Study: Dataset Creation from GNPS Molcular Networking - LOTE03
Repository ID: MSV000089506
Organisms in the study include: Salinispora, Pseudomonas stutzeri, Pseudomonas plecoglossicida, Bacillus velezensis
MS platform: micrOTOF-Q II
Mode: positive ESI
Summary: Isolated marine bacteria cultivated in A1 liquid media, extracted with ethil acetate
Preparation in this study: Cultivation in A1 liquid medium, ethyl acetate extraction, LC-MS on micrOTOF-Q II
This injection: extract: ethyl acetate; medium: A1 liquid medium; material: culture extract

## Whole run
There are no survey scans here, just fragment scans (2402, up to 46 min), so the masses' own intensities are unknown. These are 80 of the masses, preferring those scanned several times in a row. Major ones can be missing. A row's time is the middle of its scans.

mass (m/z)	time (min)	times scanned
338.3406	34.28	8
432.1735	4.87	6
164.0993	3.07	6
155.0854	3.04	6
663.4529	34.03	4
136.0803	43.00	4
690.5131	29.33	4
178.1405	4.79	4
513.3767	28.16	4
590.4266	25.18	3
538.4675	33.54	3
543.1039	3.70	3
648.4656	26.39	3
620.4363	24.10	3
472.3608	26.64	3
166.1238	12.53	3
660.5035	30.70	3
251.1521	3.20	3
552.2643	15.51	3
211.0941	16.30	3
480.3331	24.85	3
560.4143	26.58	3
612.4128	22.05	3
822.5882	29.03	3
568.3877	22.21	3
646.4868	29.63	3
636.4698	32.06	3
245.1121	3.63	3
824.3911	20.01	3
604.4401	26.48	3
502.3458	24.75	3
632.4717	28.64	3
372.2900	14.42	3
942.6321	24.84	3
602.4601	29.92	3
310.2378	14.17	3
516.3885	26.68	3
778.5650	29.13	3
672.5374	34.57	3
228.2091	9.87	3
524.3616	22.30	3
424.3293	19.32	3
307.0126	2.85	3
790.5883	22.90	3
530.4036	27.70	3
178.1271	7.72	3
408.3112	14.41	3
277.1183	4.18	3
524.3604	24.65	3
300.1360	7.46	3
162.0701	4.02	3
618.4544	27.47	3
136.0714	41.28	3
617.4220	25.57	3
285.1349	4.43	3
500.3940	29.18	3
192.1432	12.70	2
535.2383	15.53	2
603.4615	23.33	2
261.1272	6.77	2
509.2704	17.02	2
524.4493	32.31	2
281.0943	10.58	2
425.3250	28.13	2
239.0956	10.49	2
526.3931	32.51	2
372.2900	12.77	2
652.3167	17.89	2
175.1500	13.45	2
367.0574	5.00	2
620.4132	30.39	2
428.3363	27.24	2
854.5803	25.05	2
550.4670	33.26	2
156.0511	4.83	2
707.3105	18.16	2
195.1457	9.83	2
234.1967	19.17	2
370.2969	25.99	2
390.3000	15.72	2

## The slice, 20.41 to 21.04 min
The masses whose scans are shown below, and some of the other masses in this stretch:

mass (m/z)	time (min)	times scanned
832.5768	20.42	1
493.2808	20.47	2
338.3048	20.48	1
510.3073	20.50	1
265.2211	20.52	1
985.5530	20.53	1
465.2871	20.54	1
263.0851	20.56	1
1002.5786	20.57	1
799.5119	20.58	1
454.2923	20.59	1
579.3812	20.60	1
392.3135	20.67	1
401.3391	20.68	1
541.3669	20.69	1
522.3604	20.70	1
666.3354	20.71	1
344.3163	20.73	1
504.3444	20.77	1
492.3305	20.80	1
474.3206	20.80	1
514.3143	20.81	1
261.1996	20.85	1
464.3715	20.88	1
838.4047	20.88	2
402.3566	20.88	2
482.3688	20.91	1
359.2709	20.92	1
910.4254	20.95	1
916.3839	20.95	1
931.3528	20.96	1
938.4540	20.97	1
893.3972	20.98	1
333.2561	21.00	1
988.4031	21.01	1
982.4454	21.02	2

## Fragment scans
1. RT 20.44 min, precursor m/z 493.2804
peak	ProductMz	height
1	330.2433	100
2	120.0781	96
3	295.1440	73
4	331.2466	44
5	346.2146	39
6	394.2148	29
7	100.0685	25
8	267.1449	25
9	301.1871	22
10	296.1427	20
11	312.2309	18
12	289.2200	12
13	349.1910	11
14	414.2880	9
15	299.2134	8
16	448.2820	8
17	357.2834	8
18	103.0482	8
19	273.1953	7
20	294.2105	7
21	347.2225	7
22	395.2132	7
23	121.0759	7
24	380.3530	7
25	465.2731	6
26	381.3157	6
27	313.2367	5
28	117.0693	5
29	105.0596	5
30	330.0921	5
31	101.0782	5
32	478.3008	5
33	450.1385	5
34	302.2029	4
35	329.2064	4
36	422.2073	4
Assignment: Best ion formula, uncertain: C28H37N4O4+. This ion alone may not settle the call.
Fragment ions: 117.0693: C9H9+; 121.0759: C7H9N2+; 267.1449: C12H19N4O3+; 289.2200: C19H29O2+; 296.1427: C17H18N3O2+; 299.2134: C19H27N2O+; 301.1871: C13H25N4O4+; 330.2433: C21H32NO2+; 394.2148: C23H28N3O3+; 395.2132: C27H27N2O+

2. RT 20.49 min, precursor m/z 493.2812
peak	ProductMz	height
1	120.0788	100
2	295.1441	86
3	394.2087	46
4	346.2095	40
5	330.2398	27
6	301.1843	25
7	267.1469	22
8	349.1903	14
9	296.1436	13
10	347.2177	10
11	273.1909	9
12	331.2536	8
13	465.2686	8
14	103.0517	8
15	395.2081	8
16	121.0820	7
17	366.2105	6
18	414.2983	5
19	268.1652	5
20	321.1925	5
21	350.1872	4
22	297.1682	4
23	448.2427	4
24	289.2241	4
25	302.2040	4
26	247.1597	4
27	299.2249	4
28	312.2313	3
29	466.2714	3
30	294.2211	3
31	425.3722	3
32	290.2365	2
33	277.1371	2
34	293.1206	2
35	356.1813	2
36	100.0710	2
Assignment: Best ion formula, uncertain: C28H37N4O4+. This ion alone may not settle the call.
Fragment ions: 103.0517: C3H7N2O2+; 268.1652: C13H22N3O3+; 273.1909: C12H25N4O3+; 295.1441: C18H19N2O2+; 301.1843: C13H25N4O4+; 321.1925: C16H25N4O3+; 331.2536: C19H31N4O+; 346.2095: C19H28N3O3+; 394.2087: C23H28N3O3+

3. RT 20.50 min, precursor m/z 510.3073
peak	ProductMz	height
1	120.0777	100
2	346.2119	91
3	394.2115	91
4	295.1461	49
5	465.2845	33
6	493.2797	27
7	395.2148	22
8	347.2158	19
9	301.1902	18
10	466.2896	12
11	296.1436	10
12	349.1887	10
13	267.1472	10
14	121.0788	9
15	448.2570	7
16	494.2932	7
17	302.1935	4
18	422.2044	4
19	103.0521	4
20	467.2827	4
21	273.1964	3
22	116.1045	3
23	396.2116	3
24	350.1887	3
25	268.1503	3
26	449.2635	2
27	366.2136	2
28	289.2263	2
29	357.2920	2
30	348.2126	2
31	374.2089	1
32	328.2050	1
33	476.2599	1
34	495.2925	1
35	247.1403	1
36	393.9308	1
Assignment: Likely formula C28H39N5O4 ([M+H]+, ion C28H40N5O4+).
Fragment ions: 103.0521: C3H7N2O2+; 120.0777: C3H10N3O2+; 295.1461: C18H19N2O2+; 346.2119: C19H28N3O3+; 394.2115: C23H28N3O3+; 422.2044: C24H28N3O4+; 448.2570: C27H34N3O3+; 465.2845: C27H37N4O3+; 493.2797: C28H37N4O4+

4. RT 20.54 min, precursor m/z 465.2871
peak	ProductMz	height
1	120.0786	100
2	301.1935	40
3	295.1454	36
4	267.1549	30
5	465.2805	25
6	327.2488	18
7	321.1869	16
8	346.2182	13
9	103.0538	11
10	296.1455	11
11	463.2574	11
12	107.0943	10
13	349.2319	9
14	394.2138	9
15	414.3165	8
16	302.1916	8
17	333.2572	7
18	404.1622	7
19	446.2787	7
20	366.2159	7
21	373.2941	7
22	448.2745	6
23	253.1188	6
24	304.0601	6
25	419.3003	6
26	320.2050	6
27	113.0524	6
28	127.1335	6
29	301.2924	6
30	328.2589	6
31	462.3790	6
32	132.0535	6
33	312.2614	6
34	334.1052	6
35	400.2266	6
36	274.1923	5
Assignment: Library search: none. Ranked ion formulas (unconfirmed): C27H37N4O3+, score 0.11.

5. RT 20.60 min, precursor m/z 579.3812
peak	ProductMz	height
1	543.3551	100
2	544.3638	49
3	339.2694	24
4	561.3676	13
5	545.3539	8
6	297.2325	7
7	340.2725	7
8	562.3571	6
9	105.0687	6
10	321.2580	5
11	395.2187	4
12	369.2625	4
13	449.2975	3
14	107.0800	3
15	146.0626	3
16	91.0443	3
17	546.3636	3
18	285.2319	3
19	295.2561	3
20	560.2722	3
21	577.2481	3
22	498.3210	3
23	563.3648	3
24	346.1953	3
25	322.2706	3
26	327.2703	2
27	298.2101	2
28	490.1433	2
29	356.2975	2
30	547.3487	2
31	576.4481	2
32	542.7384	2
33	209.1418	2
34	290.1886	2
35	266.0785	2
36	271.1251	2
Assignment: Best ion formula, uncertain: C35H51N2O5+.
Fragment ions: 105.0687: C8H9+; 297.2325: C20H29N2+; 321.2580: C24H33+; 339.2694: C24H35O+; 543.3551: C35H47N2O3+; 561.3676: C35H49N2O4+; 562.3571: C35H48NO5+

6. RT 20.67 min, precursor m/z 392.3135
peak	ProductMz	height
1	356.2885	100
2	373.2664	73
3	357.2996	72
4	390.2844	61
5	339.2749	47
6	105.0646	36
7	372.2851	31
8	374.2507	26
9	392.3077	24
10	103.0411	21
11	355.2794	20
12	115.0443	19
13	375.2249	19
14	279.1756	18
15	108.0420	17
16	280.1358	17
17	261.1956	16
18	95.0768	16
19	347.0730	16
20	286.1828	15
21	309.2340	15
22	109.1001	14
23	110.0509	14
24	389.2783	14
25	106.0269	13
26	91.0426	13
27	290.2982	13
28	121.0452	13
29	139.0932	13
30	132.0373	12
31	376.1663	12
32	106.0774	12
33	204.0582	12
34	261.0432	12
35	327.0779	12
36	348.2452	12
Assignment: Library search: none. Formula: undetermined. Neutral losses: 2 H2O to 356.2885. By mass alone: 105.0646 C3H9N2O2+.

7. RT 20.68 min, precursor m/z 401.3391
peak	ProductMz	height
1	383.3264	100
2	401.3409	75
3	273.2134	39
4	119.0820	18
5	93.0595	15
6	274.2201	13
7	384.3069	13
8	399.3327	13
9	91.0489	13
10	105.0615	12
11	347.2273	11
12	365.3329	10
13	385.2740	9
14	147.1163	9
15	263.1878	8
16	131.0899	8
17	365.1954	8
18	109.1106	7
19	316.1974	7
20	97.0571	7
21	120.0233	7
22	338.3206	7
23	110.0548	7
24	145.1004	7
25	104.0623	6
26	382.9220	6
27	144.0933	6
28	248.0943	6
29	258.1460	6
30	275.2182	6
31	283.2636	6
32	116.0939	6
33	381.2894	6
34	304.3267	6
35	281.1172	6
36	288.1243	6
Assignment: Best ion formula, uncertain: C27H45O2+. This scan alone may not settle the call.

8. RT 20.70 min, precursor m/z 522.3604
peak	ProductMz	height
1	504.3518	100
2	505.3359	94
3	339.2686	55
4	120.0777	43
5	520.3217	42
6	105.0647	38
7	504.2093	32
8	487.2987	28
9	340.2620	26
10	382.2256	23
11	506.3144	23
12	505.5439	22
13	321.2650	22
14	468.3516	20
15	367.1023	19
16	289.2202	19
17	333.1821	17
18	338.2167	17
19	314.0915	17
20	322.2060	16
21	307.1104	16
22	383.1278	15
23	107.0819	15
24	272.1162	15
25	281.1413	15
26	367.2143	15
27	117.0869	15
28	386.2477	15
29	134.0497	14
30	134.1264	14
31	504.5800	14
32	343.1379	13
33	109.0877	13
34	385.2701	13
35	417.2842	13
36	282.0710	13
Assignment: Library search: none. Formula: undetermined. Neutral losses: NH3 to 505.3359, H2O to 504.3518. By mass alone: 105.0647 C3H9N2O2+.

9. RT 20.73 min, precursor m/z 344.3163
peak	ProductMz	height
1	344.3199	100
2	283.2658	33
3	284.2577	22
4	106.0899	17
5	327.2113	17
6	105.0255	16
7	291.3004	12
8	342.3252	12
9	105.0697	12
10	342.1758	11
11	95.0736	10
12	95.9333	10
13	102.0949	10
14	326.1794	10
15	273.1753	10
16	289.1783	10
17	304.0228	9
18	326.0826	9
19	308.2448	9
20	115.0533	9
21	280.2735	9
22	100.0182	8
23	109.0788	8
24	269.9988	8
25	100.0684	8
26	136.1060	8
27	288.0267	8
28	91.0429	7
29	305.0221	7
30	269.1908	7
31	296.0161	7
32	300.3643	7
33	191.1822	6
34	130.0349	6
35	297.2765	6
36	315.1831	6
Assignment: Best ion formula, uncertain: C20H42NO3+.

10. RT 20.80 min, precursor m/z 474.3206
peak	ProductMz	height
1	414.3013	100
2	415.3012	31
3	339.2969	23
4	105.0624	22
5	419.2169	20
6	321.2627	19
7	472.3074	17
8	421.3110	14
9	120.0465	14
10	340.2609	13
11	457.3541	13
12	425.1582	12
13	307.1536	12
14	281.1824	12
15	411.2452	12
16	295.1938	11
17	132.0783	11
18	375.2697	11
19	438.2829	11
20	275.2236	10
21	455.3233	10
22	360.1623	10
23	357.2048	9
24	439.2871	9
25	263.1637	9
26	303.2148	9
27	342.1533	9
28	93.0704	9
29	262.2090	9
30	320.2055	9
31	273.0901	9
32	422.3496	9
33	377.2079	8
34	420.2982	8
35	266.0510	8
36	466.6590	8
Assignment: Best ion formula, uncertain: C26H45NNaO5+.

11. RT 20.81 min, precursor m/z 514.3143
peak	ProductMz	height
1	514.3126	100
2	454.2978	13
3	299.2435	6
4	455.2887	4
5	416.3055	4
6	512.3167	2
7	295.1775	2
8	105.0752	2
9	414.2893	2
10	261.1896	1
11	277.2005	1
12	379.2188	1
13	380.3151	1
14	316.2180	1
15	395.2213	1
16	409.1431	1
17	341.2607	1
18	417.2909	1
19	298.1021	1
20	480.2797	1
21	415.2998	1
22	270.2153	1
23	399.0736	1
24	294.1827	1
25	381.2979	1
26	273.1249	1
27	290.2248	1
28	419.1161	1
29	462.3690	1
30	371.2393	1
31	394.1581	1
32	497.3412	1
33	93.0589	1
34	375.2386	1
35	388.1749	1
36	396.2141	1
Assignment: Likely formula C28H45NO6 ([M+Na]+, ion C28H45NNaO6+). Class: Steroids and steroid derivatives. This ion alone may not settle the call.
Fragment ions: 277.2005: C14H29O5+; 294.1827: C18H25NNaO+; 298.1021: C15H17NNaO4+; 388.1749: C19H27NNaO6+; 396.2141: C22H31NNaO4+; 414.2893: C22H40NO6+; 416.3055: C22H42NO6+; 514.3126: precursor

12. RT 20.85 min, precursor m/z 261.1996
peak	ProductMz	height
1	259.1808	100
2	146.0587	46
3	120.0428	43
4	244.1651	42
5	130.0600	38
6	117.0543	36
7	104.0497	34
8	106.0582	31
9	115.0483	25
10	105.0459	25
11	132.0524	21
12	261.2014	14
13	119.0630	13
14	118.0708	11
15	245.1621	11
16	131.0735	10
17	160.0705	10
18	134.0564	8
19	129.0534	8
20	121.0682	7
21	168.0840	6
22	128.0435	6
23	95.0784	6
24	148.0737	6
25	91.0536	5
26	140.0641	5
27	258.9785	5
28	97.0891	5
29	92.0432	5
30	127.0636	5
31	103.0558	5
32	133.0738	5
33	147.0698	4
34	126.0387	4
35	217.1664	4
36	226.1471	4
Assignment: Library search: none. Ranked ion formulas (unconfirmed): C16H25N2O+, score 0.12.

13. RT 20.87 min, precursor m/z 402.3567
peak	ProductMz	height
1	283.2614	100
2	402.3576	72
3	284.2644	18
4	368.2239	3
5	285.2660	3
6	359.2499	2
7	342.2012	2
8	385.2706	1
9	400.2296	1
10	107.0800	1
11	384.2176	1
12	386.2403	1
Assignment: Best ion formula, uncertain: C23H48NO4+. This scan alone may not settle the call.
Fragment ions: 283.2614: C18H35O2+; 402.3576: precursor
Ranked candidates for C23H48NO4 [M]+: 2-hexadecanoyloxyethyl-bis(2-hydroxyethyl)-methylazanium, CCCCCCCCCCCCCCCC(=O)OCC[N+](C)(CCO)CCO: 0.30; none of these: 0.70

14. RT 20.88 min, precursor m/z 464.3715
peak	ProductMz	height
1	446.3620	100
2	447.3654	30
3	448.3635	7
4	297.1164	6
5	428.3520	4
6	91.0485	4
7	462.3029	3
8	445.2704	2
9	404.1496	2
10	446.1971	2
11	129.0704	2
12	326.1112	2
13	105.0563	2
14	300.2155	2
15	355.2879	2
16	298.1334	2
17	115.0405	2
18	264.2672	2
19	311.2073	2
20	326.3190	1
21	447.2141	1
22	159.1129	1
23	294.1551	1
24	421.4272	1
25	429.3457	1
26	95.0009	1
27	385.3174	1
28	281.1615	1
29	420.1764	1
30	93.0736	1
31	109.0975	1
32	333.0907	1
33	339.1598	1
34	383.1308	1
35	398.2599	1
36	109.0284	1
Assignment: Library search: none. Formula: undetermined. Neutral losses: H2O to 446.3620.

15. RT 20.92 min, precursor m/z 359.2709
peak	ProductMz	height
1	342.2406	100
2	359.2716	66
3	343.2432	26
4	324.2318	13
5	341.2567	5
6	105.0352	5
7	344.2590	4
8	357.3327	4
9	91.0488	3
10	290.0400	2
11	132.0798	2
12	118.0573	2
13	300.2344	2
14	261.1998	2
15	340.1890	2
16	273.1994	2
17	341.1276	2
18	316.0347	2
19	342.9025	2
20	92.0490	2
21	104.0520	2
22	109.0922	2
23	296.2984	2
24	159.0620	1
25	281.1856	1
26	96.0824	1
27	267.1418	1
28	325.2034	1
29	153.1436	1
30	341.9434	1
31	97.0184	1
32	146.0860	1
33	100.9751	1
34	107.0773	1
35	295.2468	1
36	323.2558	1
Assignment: Best ion formula, uncertain: C22H35N2O2+. This scan alone may not settle the call.
Fragment ions: 105.0352: C7H5O+; 324.2318: C22H30NO+; 341.2567: C22H33N2O+; 342.2406: C22H32NO2+; 359.2716: precursor

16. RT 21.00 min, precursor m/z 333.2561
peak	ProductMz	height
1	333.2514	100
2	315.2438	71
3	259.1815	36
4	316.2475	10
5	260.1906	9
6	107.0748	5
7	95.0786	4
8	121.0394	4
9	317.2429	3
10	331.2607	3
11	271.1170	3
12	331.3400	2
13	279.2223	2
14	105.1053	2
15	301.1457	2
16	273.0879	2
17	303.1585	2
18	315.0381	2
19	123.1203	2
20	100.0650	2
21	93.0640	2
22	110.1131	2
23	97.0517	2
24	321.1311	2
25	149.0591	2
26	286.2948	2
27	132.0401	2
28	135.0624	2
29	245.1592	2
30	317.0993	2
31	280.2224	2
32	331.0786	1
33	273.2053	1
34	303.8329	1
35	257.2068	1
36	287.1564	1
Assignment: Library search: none. Ranked ion formulas (unconfirmed): C20H33N2O2+, score 0.77. If right, neutral C20H32N2O2, [M+H]+. Under C20H33N2O2+: fragments: 315.2438 C20H31N2O+, 259.1815 C16H23N2O+, 121.0394 C6H5N2O+. Neutral losses: H2O to 315.2438.

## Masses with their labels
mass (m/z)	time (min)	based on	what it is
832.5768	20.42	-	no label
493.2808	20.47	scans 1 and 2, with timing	probably [M+H-NH3]+ of the molecule that gives 510.3073 (C28H39N5O4)
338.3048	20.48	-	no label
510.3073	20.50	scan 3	probably C28H39N5O4 [M+H]+
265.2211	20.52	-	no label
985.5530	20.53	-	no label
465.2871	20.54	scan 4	no label
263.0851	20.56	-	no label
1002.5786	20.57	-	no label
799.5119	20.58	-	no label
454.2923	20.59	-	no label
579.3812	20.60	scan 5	tentatively C35H51N2O5+
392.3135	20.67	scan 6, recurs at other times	no label (perhaps background, or a peak's tail)
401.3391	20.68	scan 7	tentatively C27H45O2+
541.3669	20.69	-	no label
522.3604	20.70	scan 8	no label
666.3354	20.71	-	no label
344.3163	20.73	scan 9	tentatively C20H42NO3+
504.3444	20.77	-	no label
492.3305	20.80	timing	probably [M+H]+ of the molecule that gives 514.3143 (C28H45NO6)
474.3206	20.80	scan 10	tentatively C26H45NNaO5+
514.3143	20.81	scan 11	probably C28H45NO6 [M+Na]+
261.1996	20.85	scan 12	no label
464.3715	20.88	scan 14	no label
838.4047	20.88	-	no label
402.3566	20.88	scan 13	tentatively C23H48NO4+
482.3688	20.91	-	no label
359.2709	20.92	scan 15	tentatively C22H35N2O2+
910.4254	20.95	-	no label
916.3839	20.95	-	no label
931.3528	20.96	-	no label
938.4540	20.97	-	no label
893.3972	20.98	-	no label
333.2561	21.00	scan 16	no label
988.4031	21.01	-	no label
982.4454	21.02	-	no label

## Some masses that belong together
- At 20.50 min, 2 masses probably come from one molecule, C28H39N5O4: 510.3073 [M+H]+ and 493.2808 [M+H-NH3]+.
- At 20.81 min, 2 masses probably come from one molecule, C28H45NO6: 514.3143 [M+Na]+ and 492.3305 [M+H]+.